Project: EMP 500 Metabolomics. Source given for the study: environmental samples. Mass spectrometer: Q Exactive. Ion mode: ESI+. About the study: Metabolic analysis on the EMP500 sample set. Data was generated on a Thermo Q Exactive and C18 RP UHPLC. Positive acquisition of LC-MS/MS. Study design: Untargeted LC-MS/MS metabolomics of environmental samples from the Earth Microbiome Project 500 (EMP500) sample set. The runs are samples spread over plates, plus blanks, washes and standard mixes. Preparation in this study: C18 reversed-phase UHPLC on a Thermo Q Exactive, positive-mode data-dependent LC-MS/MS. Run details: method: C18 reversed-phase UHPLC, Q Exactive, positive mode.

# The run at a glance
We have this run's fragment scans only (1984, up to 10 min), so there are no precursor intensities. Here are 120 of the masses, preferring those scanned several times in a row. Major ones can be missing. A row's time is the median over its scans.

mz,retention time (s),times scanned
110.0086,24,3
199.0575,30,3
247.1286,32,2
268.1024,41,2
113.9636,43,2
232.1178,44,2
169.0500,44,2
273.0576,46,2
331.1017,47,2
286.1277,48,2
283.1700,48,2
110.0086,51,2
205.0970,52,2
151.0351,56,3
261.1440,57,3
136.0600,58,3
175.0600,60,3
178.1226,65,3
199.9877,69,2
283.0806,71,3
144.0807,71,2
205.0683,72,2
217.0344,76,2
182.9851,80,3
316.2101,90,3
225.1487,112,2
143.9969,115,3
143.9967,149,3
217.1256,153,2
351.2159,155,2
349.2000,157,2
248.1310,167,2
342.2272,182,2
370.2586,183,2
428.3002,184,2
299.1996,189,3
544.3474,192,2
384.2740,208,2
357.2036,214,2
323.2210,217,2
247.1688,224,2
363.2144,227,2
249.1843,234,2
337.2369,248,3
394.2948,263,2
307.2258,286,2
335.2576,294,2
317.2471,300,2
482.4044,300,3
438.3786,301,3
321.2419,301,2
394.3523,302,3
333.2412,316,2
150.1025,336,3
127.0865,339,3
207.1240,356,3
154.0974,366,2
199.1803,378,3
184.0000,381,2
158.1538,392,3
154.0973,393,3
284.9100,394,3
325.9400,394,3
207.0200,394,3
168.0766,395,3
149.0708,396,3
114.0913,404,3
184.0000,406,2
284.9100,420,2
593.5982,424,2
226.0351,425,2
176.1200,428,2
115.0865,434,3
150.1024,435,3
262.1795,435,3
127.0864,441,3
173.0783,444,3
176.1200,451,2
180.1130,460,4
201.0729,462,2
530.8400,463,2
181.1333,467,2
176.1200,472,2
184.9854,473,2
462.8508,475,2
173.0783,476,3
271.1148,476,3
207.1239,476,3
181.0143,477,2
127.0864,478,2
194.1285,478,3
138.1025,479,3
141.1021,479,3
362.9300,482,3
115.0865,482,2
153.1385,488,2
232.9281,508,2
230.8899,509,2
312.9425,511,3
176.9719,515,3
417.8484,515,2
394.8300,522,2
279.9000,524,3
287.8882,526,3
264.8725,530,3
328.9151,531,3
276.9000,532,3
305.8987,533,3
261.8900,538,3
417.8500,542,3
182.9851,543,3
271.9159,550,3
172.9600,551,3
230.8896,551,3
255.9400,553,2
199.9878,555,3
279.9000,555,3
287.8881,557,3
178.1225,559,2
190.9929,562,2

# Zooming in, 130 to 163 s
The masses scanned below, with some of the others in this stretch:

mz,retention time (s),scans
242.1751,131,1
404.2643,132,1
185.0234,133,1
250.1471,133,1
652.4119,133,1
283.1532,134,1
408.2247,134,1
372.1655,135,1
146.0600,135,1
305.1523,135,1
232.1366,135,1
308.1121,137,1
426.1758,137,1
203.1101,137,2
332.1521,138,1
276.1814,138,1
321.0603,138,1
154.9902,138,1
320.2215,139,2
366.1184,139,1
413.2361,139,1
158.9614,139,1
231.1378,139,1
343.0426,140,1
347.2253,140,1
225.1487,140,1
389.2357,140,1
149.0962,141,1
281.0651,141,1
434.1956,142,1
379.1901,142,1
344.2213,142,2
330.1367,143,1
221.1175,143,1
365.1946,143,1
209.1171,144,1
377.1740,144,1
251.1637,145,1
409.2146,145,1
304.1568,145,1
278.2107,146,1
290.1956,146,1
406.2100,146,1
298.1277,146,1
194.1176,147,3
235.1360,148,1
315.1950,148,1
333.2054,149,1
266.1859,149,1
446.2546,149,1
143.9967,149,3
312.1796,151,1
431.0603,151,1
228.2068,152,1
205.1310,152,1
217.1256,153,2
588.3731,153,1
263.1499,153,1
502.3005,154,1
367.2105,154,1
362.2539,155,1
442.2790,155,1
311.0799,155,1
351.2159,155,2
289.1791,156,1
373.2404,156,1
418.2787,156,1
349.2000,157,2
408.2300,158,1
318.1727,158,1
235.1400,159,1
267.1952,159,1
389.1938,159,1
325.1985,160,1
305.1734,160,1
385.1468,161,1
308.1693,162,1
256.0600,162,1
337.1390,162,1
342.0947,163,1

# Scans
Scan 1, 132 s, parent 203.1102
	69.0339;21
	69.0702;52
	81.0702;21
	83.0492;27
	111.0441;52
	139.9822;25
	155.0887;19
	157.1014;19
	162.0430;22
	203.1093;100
Fragments with one fitting formula: 83.0492 C5H7O+, 81.0702 C6H9+, 69.0702 C5H9+, 69.0339 C4H5O+. Ranked ion formulas (unconfirmed): C10H19O2S+, score 0.22.

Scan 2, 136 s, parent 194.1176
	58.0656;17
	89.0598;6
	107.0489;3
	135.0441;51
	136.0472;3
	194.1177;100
C11H16NO2+; most likely C11H16NO2 as [M]+. No structure assigned. Estimated probability 0.87.
Candidates for C11H16NO2 [M]+, with the chance of each:
  (4-carboxyphenyl)methyl-trimethylazanium, C[N+](C)(C)Cc1ccc(C(=O)O)cc1 (0.57)
  (3-carboxyphenyl)methyl-trimethylazanium, C[N+](C)(C)Cc1cccc(C(=O)O)c1 (0.06)
  other (0.37)
Assigned peaks:
  194.1177: C11H16NO2+ (precursor)
  135.0441: C8H7O2+ loss of C3H9N
  107.0489: C7H7O+ loss of C4H9NO
  58.0656: C3H8N+ loss of C8H8O2

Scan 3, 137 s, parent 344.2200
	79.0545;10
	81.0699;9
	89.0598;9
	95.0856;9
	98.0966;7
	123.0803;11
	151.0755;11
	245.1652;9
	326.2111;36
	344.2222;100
Ion formula probably C21H30NO3+. This scan alone may not settle the call. Estimated probability 0.59.
Assigned peaks:
  344.2222: C21H30NO3+ (precursor)
  326.2111: C21H28NO2+ loss of H2O
  151.0755: C9H11O2+ loss of C12H19NO
  123.0803: C8H11O+
  98.0966: C6H12N+
  95.0856: C7H11+
  81.0699: C6H9+
  79.0545: C6H7+

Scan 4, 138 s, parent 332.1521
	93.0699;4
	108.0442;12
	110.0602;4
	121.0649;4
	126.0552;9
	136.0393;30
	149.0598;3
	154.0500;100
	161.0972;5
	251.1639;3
Fragments with one fitting formula: 154.0500 C7H8NO3+, 126.0552 C6H8NO2+. Ranked ion formulas (unconfirmed): C15H26NO5S+, score 0.42.

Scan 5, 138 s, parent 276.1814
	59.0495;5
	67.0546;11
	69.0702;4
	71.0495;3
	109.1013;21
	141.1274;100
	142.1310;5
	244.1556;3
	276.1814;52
Ion formula probably C13H26NO5+. This scan alone may not settle the call. Estimated probability 0.72.
Assigned peaks:
  276.1814: C13H26NO5+ (precursor)
  141.1274: C9H17O+ loss of C4H9NO4
  109.1013: C8H13+ loss of C5H13NO5
  69.0702: C5H9+
  67.0546: C5H7+
  59.0495: C3H7O+

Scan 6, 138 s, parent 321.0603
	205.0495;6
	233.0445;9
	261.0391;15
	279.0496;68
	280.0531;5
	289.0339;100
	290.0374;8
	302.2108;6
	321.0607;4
C15H13O8+; most likely C15H12O8 as [M+H]+. No structure assigned. Estimated probability 0.84.
Assigned peaks:
  321.0607: C15H13O8+ (precursor)
  289.0339: C14H9O7+ loss of CH4O
  279.0496: C13H11O7+ loss of C2H2O
  261.0391: C13H9O6+ loss of C2H4O2
  233.0445: C12H9O5+ loss of C3H4O3
  205.0495: C11H9O4+ loss of C4H4O4

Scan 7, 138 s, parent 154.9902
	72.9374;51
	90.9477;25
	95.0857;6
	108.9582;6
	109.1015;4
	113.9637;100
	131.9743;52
Reads as inorganic or metal-containing ion. Estimated probability 0.80.

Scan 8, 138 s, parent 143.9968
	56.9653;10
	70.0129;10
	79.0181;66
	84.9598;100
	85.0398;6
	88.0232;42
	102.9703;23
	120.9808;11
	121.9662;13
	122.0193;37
Fragments with one fitting formula: 79.0181 C5H3O+.

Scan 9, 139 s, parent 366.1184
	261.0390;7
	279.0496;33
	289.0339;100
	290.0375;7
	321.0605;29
Mass differences fit C2H7N to 321.0605. Ranked ion formulas (unconfirmed): C17H20NO8+, score 0.72; C18H24NO3S2+, score 0.14. Under C17H20NO8+: assigned ions: 321.0605 C15H13O8+, 289.0339 C14H9O7+, 279.0496 C13H11O7+, 261.0390 C13H9O6+.

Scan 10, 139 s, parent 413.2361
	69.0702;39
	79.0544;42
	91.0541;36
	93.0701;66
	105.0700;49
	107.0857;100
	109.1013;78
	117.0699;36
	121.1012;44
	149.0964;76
Ion formula probably C18H37O10+. This scan alone may not settle the call. Estimated probability 0.76.
Assigned peaks:
  149.0964: C10H13O+
  121.1012: C9H13+
  117.0699: C9H9+
  109.1013: C8H13+
  107.0857: C8H11+
  105.0700: C8H9+
  93.0701: C7H9+
  91.0541: C7H7+
  79.0544: C6H7+
  69.0702: C5H9+

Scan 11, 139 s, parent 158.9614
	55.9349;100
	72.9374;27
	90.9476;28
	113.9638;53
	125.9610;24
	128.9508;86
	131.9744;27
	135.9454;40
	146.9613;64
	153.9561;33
Reads as salt cluster ion. Estimated probability 0.80.

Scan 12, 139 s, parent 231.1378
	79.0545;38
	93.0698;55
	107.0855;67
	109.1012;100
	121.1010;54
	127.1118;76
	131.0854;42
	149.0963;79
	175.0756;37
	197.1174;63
The ion is C15H19O2+. Estimated probability 0.99.
Assigned peaks:
  175.0756: C11H11O2+ loss of C4H8
  149.0963: C10H13O+ loss of C5H6O
  131.0854: C10H11+ loss of C5H8O2
  127.1118: C8H15O+ loss of C7H4O
  121.1010: C9H13+ loss of C6H6O2
  109.1012: C8H13+ loss of C7H6O2
  107.0855: C8H11+ loss of C7H8O2
  93.0698: C7H9+ loss of C8H10O2
  79.0545: C6H7+ loss of C9H12O2

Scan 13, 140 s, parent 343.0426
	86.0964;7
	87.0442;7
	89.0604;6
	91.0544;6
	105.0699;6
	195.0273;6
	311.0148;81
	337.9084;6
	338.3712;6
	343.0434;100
Comes out with scan 6, and the two masses fit one molecule, C15H12O8, as [M+H]+ there and [M+Na]+ here. The ion is then C15H12NaO8+.
Assigned peaks:
  343.0434: C15H12NaO8+ (precursor)
  311.0148: C14H8NaO7+ loss of CH4O
  195.0273: C7H8NaO5+ loss of C8H4O3
  105.0699: C8H9+
  91.0544: C7H7+
  87.0442: C4H7O2+

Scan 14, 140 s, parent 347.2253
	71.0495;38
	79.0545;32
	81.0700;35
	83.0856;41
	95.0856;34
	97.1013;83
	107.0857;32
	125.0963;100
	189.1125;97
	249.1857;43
Fragments with one fitting formula: 125.0963 C8H13O+, 107.0857 C8H11+, 97.1013 C7H13+, 95.0856 C7H11+, 83.0856 C6H11+, 81.0700 C6H9+, 79.0545 C6H7+, 71.0495 C4H7O+. Ranked ion formulas (unconfirmed): C18H35O4S+, score 0.24.

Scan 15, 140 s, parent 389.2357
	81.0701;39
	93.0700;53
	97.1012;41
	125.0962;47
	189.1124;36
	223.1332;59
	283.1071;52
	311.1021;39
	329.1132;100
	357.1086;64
Fragments with one fitting formula: 125.0962 C8H13O+, 97.1012 C7H13+, 93.0700 C7H9+, 81.0701 C6H9+.

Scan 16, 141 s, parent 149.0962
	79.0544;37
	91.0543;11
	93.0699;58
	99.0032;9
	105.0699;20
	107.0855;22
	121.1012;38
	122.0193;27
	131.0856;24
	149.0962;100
The ion is C10H13O+. Estimated probability 1.00.
Assigned peaks:
  149.0962: C10H13O+ (precursor)
  131.0856: C10H11+ loss of H2O
  121.1012: C9H13+ loss of CO
  107.0855: C8H11+ loss of C2H2O
  105.0699: C8H9+ loss of C2H4O
  93.0699: C7H9+ loss of C3H4O
  91.0543: C7H7+ loss of C3H6O
  79.0544: C6H7+ loss of C4H6O

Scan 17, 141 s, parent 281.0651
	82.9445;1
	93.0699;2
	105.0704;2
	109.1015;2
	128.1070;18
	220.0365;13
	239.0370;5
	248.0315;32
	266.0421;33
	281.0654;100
C13H13O7+; most likely C13H12O7 as [M+H]+. No structure assigned. Estimated probability 0.98.
Candidates for C13H12O7 [M+H]+, with the chance of each:
  Tricrozarin b, COC1=CC(=O)c2c(O)c(OC)c(OC)c(O)c2C1=O (0.24)
  other (0.76)
Assigned peaks:
  281.0654: C13H13O7+ (precursor)
  266.0421: C12H10O7+•
  248.0315: C12H8O6+•
  220.0365: C11H8O5+•
  105.0704: C8H9+ loss of C5H4O7
  93.0699: C7H9+ loss of C6H4O7

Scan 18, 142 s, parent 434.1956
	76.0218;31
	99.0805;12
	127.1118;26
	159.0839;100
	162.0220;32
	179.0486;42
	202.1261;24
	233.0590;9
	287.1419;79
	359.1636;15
C18H32N3O7S+; most likely C18H31N3O7S as [M+H]+. No structure assigned. Estimated probability 0.99. Class: Carboxylic acids and derivatives.
Candidates for C18H31N3O7S [M+H]+, with the chance of each:
  CCCCCC(=O)CCSCC(NC(=O)CCC(N)C(=O)O)C(=O)NCC(=O)O (in silico) (0.21)
  other (0.79)
Assigned peaks:
  359.1636: C16H27N2O5S+ loss of C2H5NO2
  287.1419: C13H23N2O3S+ loss of C5H9NO4
  202.1261: C10H20NOS+
  162.0220: C5H8NO3S+
  159.0839: C8H15OS+
  127.1118: C8H15O+
  99.0805: C6H11O+
  76.0218: C2H6NS+

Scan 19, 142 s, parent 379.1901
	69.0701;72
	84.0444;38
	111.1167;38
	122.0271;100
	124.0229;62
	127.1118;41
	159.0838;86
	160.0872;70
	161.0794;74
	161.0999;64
Fragments with one fitting formula: 127.1118 C8H15O+, 111.1167 C8H15+, 84.0444 C4H6NO+, 69.0701 C5H9+. Often a marker: 84.0444 (glutamate or glutamine fragment); isomers are possible.

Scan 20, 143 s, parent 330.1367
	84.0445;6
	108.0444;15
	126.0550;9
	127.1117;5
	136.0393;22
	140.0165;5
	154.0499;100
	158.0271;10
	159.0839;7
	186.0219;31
Ranked ion formulas (unconfirmed): C15H24NO5S+, score 0.76. Top candidate: [M+H]+ of C15H23NO5S. Under C15H24NO5S+: assigned ions: 186.0219 C7H8NO3S+, 159.0839 C8H15OS+, 158.0271 C6H8NO2S+, 154.0499 C7H8NO3+, 140.0165 C6H6NOS+, 136.0393 C7H6NO2+, 127.1117 C8H15O+, 126.0550 C6H8NO2+, 108.0444 C6H6NO+, 84.0445 C4H6NO+.

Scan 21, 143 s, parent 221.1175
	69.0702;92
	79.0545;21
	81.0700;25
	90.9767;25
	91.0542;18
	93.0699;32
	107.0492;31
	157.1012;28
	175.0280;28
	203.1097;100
The ion is C13H17O3+. Estimated probability 1.00.
Assigned peaks:
  157.1012: C12H13+ loss of CH2O2 + H2O
  107.0492: C7H7O+ loss of C6H10O2
  93.0699: C7H9+ loss of C6H8O3
  91.0542: C7H7+ loss of C6H10O3
  81.0700: C6H9+ loss of C7H8O3
  79.0545: C6H7+ loss of C7H10O3
  69.0702: C5H9+ loss of C8H8O3

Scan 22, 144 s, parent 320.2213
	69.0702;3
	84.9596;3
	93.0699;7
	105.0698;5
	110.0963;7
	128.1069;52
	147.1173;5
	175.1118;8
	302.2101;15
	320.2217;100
The ion is C19H30NO3+. Estimated probability 1.00.
Assigned peaks:
  320.2217: C19H30NO3+ (precursor)
  302.2101: C19H28NO2+ loss of H2O
  175.1118: C12H15O+ loss of C7H15NO2
  147.1173: C11H15+ loss of C8H15NO3
  128.1069: C7H14NO+ loss of C12H16O2
  110.0963: C7H12N+
  105.0698: C8H9+
  93.0699: C7H9+
  69.0702: C5H9+

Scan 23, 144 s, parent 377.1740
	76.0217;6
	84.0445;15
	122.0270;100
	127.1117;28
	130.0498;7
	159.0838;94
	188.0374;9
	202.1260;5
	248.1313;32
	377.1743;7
C16H29N2O6S+; most likely C16H28N2O6S as [M+H]+. No structure assigned. Estimated probability 1.00. Class: Carboxylic acids and derivatives.
Candidates for C16H28N2O6S [M+H]+, with the chance of each:
  CCCCCC(=O)CCSCC(NC(=O)CCC(N)C(=O)O)C(=O)O (in silico) (0.22)
  other (0.78)
Assigned peaks:
  377.1743: C16H29N2O6S+ (precursor)
  248.1313: C11H22NO3S+ loss of C5H7NO3
  202.1260: C10H20NOS+ loss of C6H9NO5
  188.0374: C7H10NO3S+ loss of C9H19NO3
  159.0838: C8H15OS+
  130.0498: C5H8NO3+
  127.1117: C8H15O+
  122.0270: C3H8NO2S+
  84.0445: C4H6NO+
  76.0217: C2H6NS+

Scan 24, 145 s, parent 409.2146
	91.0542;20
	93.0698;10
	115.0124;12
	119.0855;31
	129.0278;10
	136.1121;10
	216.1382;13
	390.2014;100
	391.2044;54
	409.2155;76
Mass differences fit H2O to 391.2044. Fragments with one fitting formula: 136.1121 C9H14N+, 119.0855 C9H11+, 93.0698 C7H9+, 91.0542 C7H7+. Often a marker: 91.0542 (benzyl or tropylium); isomers are possible.

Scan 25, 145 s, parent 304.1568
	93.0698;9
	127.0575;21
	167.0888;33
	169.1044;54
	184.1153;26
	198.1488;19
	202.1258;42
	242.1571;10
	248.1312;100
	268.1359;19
C14H26NO4S+; most likely C14H25NO4S as [M+H]+. No structure assigned. Estimated probability 0.87. Class: Carboxylic acids and derivatives.
Assigned peaks:
  268.1359: C14H22NO2S+ loss of 2 H2O
  248.1312: C11H22NO3S+ loss of C3H4O
  242.1571: C13H24NOS+ loss of CH2O3
  202.1258: C10H20NOS+ loss of C4H6O3
  198.1488: C11H20NO2+ loss of C3H6O2S
  184.1153: C10H18NS+ loss of C4H8O4
  169.1044: C10H17S+ loss of C4H9NO4
  167.0888: C10H15S+ loss of C4H11NO4
  127.0575: C7H11S+ loss of C7H15NO4
  93.0698: C7H9+

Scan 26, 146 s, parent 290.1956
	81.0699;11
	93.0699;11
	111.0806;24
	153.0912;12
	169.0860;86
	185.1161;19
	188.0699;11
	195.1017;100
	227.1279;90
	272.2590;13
C14H28NO5+; most likely C14H24O5 as [M+NH4]+. No structure assigned. Estimated probability 0.94.
Assigned peaks:
  227.1279: C12H19O4+
  195.1017: C11H15O3+
  153.0912: C9H13O2+
  111.0806: C7H11O+ loss of C7H17NO4
  93.0699: C7H9+
  81.0699: C6H9+

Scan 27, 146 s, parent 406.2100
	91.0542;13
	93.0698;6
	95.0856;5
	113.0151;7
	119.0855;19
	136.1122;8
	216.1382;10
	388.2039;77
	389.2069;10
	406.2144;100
Fragments with one fitting formula: 136.1122 C9H14N+, 119.0855 C9H11+, 95.0856 C7H11+, 93.0698 C7H9+, 91.0542 C7H7+. Often a marker: 91.0542 (benzyl or tropylium); isomers are possible.

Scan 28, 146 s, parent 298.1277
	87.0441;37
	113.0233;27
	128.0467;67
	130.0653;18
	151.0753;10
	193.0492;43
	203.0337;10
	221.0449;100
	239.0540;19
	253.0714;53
Ion formula probably C14H20NO6+. Estimated probability 0.82.
Assigned peaks:
  253.0714: C12H13O6+ loss of C2H7N
  239.0540: C11H11O6+ loss of C3H9N
  221.0449: C11H9O5+
  203.0337: C11H7O4+
  193.0492: C10H9O4+ loss of C4H11NO2
  151.0753: C9H11O2+ loss of C5H9NO4
  130.0653: C9H8N+ loss of C5H12O6
  113.0233: C5H5O3+ loss of C9H15NO3
  87.0441: C4H7O2+

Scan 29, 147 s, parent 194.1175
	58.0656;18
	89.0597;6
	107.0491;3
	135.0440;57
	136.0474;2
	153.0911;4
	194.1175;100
C11H16NO2+; most likely C11H16NO2 as [M]+. No structure assigned. Estimated probability 0.87.
Candidates for C11H16NO2 [M]+, with the chance of each:
  (4-carboxyphenyl)methyl-trimethylazanium, C[N+](C)(C)Cc1ccc(C(=O)O)cc1 (0.57)
  (3-carboxyphenyl)methyl-trimethylazanium, C[N+](C)(C)Cc1cccc(C(=O)O)c1 (0.06)
  other (0.37)
Assigned peaks:
  194.1175: C11H16NO2+ (precursor)
  153.0911: C9H13O2+ loss of C2H3N
  135.0440: C8H7O2+ loss of C3H9N
  107.0491: C7H7O+ loss of C4H9NO
  58.0656: C3H8N+ loss of C8H8O2

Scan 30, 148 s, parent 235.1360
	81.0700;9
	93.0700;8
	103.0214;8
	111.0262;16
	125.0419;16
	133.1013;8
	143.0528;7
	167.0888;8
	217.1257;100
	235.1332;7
C11H23O3S+; most likely C11H22O3S as [M+H]+. No structure assigned. Estimated probability 0.82.
Assigned peaks:
  217.1257: C11H21O2S+ loss of H2O
  167.0888: C10H15S+
  133.1013: C10H13+
  125.0419: C7H9S+
  111.0262: C6H7S+
  103.0214: C4H7OS+ loss of C7H16O2
  93.0700: C7H9+
  81.0700: C6H9+

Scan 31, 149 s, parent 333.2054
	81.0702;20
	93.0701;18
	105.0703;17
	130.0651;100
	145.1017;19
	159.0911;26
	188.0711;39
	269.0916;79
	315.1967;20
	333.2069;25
The ion is C20H29O4+. Some main peaks are unassigned, so the spectrum may be mixed.

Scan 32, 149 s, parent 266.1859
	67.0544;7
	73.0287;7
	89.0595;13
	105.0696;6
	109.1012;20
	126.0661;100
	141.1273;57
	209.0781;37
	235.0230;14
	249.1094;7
Fragments with one fitting formula: 141.1273 C9H17O+, 126.0661 C5H8N3O+, 109.1012 C8H13+, 105.0696 C8H9+, 89.0595 C4H9O2+, 73.0287 C3H5O2+, 67.0544 C5H7+.

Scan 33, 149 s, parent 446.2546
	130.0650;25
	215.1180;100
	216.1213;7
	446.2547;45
The ion is C26H32N5O2+. Estimated probability 0.97. Class: Indoles and derivatives.
Assigned peaks:
  446.2547: C26H32N5O2+ (precursor)
  215.1180: C13H15N2O+
  130.0650: C9H8N+

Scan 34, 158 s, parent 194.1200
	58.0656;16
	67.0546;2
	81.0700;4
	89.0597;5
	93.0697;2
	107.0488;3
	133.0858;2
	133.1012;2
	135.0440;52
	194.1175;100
C11H16NO2+; most likely C11H15NO2 as [M+H]+. No structure assigned. Estimated probability 0.81.
Candidates for C11H15NO2 [M+H]+, with the chance of each:
  Butyl 4-aminobenzoate, CCCCOC(=O)c1ccc(N)cc1 (0.20)
  pentyl pyridine-4-carboxylate, CCCCCOC(=O)c1ccncc1 (0.04)
  other (0.76)
Assigned peaks:
  194.1175: C11H16NO2+ (precursor)
  135.0440: C8H7O2+ loss of C3H9N
  107.0488: C7H7O+ loss of C4H9NO
  93.0697: C7H9+ loss of C4H7NO2
  81.0700: C6H9+ loss of C5H7NO2
  58.0656: C3H8N+ loss of C8H8O2

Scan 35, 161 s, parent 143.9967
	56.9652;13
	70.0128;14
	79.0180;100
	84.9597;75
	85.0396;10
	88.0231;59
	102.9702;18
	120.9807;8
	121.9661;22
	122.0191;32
Fragments with one fitting formula: 79.0180 C5H3O+.

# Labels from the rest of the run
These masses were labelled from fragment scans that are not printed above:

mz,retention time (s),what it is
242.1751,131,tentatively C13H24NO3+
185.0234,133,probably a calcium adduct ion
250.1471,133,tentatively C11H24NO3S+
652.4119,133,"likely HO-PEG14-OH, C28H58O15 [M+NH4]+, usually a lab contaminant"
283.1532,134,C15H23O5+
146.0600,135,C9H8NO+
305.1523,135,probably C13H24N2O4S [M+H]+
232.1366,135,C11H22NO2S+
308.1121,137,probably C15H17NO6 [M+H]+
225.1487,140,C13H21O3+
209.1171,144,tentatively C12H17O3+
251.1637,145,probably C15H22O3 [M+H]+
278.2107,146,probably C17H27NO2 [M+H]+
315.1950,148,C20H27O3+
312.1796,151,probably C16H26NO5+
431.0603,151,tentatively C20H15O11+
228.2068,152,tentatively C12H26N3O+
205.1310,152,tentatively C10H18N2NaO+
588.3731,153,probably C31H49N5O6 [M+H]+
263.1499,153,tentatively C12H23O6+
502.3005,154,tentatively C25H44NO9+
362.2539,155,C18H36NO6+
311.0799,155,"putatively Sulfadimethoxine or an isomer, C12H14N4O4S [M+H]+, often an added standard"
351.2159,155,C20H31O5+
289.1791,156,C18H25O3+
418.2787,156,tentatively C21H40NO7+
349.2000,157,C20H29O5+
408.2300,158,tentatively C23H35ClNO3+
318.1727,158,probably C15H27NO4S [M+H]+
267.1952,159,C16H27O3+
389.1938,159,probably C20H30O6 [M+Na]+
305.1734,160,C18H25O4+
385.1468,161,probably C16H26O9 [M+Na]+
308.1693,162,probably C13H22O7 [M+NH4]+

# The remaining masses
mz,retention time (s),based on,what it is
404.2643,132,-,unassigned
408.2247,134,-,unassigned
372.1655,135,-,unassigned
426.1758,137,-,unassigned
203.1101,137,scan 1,unassigned
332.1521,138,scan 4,unassigned
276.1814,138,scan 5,tentatively C13H26NO5+
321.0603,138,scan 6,probably C15H12O8 [M+H]+
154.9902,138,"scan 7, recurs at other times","probably an inorganic or metal-containing ion (perhaps background, or a peak's tail)"
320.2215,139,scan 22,C19H30NO3+
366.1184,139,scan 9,unassigned
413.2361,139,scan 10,tentatively C18H37O10+
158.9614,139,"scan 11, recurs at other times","probably a salt cluster ion (perhaps background, or a peak's tail)"
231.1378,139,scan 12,C15H19O2+
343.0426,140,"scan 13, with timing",probably [M+Na]+ of the molecule that gives 321.0603 (C15H12O8)
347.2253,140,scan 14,unassigned
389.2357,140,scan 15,unassigned
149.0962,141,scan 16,C10H13O+
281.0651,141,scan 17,probably C13H12O7 [M+H]+
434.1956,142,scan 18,probably C18H31N3O7S [M+H]+
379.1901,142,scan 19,unassigned
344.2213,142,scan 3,tentatively C21H30NO3+
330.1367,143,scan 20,unassigned
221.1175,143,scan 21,C13H17O3+
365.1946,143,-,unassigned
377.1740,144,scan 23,probably C16H28N2O6S [M+H]+
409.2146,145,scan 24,unassigned
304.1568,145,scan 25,probably C14H25NO4S [M+H]+
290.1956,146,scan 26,probably C14H24O5 [M+NH4]+
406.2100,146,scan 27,unassigned
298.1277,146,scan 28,tentatively C14H20NO6+
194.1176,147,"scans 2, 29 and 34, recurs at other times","probably C11H16NO2 [M]+ (perhaps background, or a peak's tail)"
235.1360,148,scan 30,probably C11H22O3S [M+H]+
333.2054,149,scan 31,probably C20H29O4+ (the spectrum may be mixed)
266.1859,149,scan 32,unassigned
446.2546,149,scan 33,C26H32N5O2+
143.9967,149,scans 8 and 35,unassigned
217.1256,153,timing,probably [M+H-H2O]+ of the molecule that gives 235.1360 (C11H22O3S)
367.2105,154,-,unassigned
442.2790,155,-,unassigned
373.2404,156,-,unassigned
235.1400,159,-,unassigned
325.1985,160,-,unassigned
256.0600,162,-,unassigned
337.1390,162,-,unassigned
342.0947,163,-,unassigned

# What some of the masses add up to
- At 138 s, 2 masses probably come from one molecule, C15H12O8: 321.0603 [M+H]+ and 343.0426 [M+Na]+.
- At 148 s, 2 masses probably come from one molecule, C11H22O3S: 235.1360 [M+H]+ and 217.1256 [M+H-H2O]+.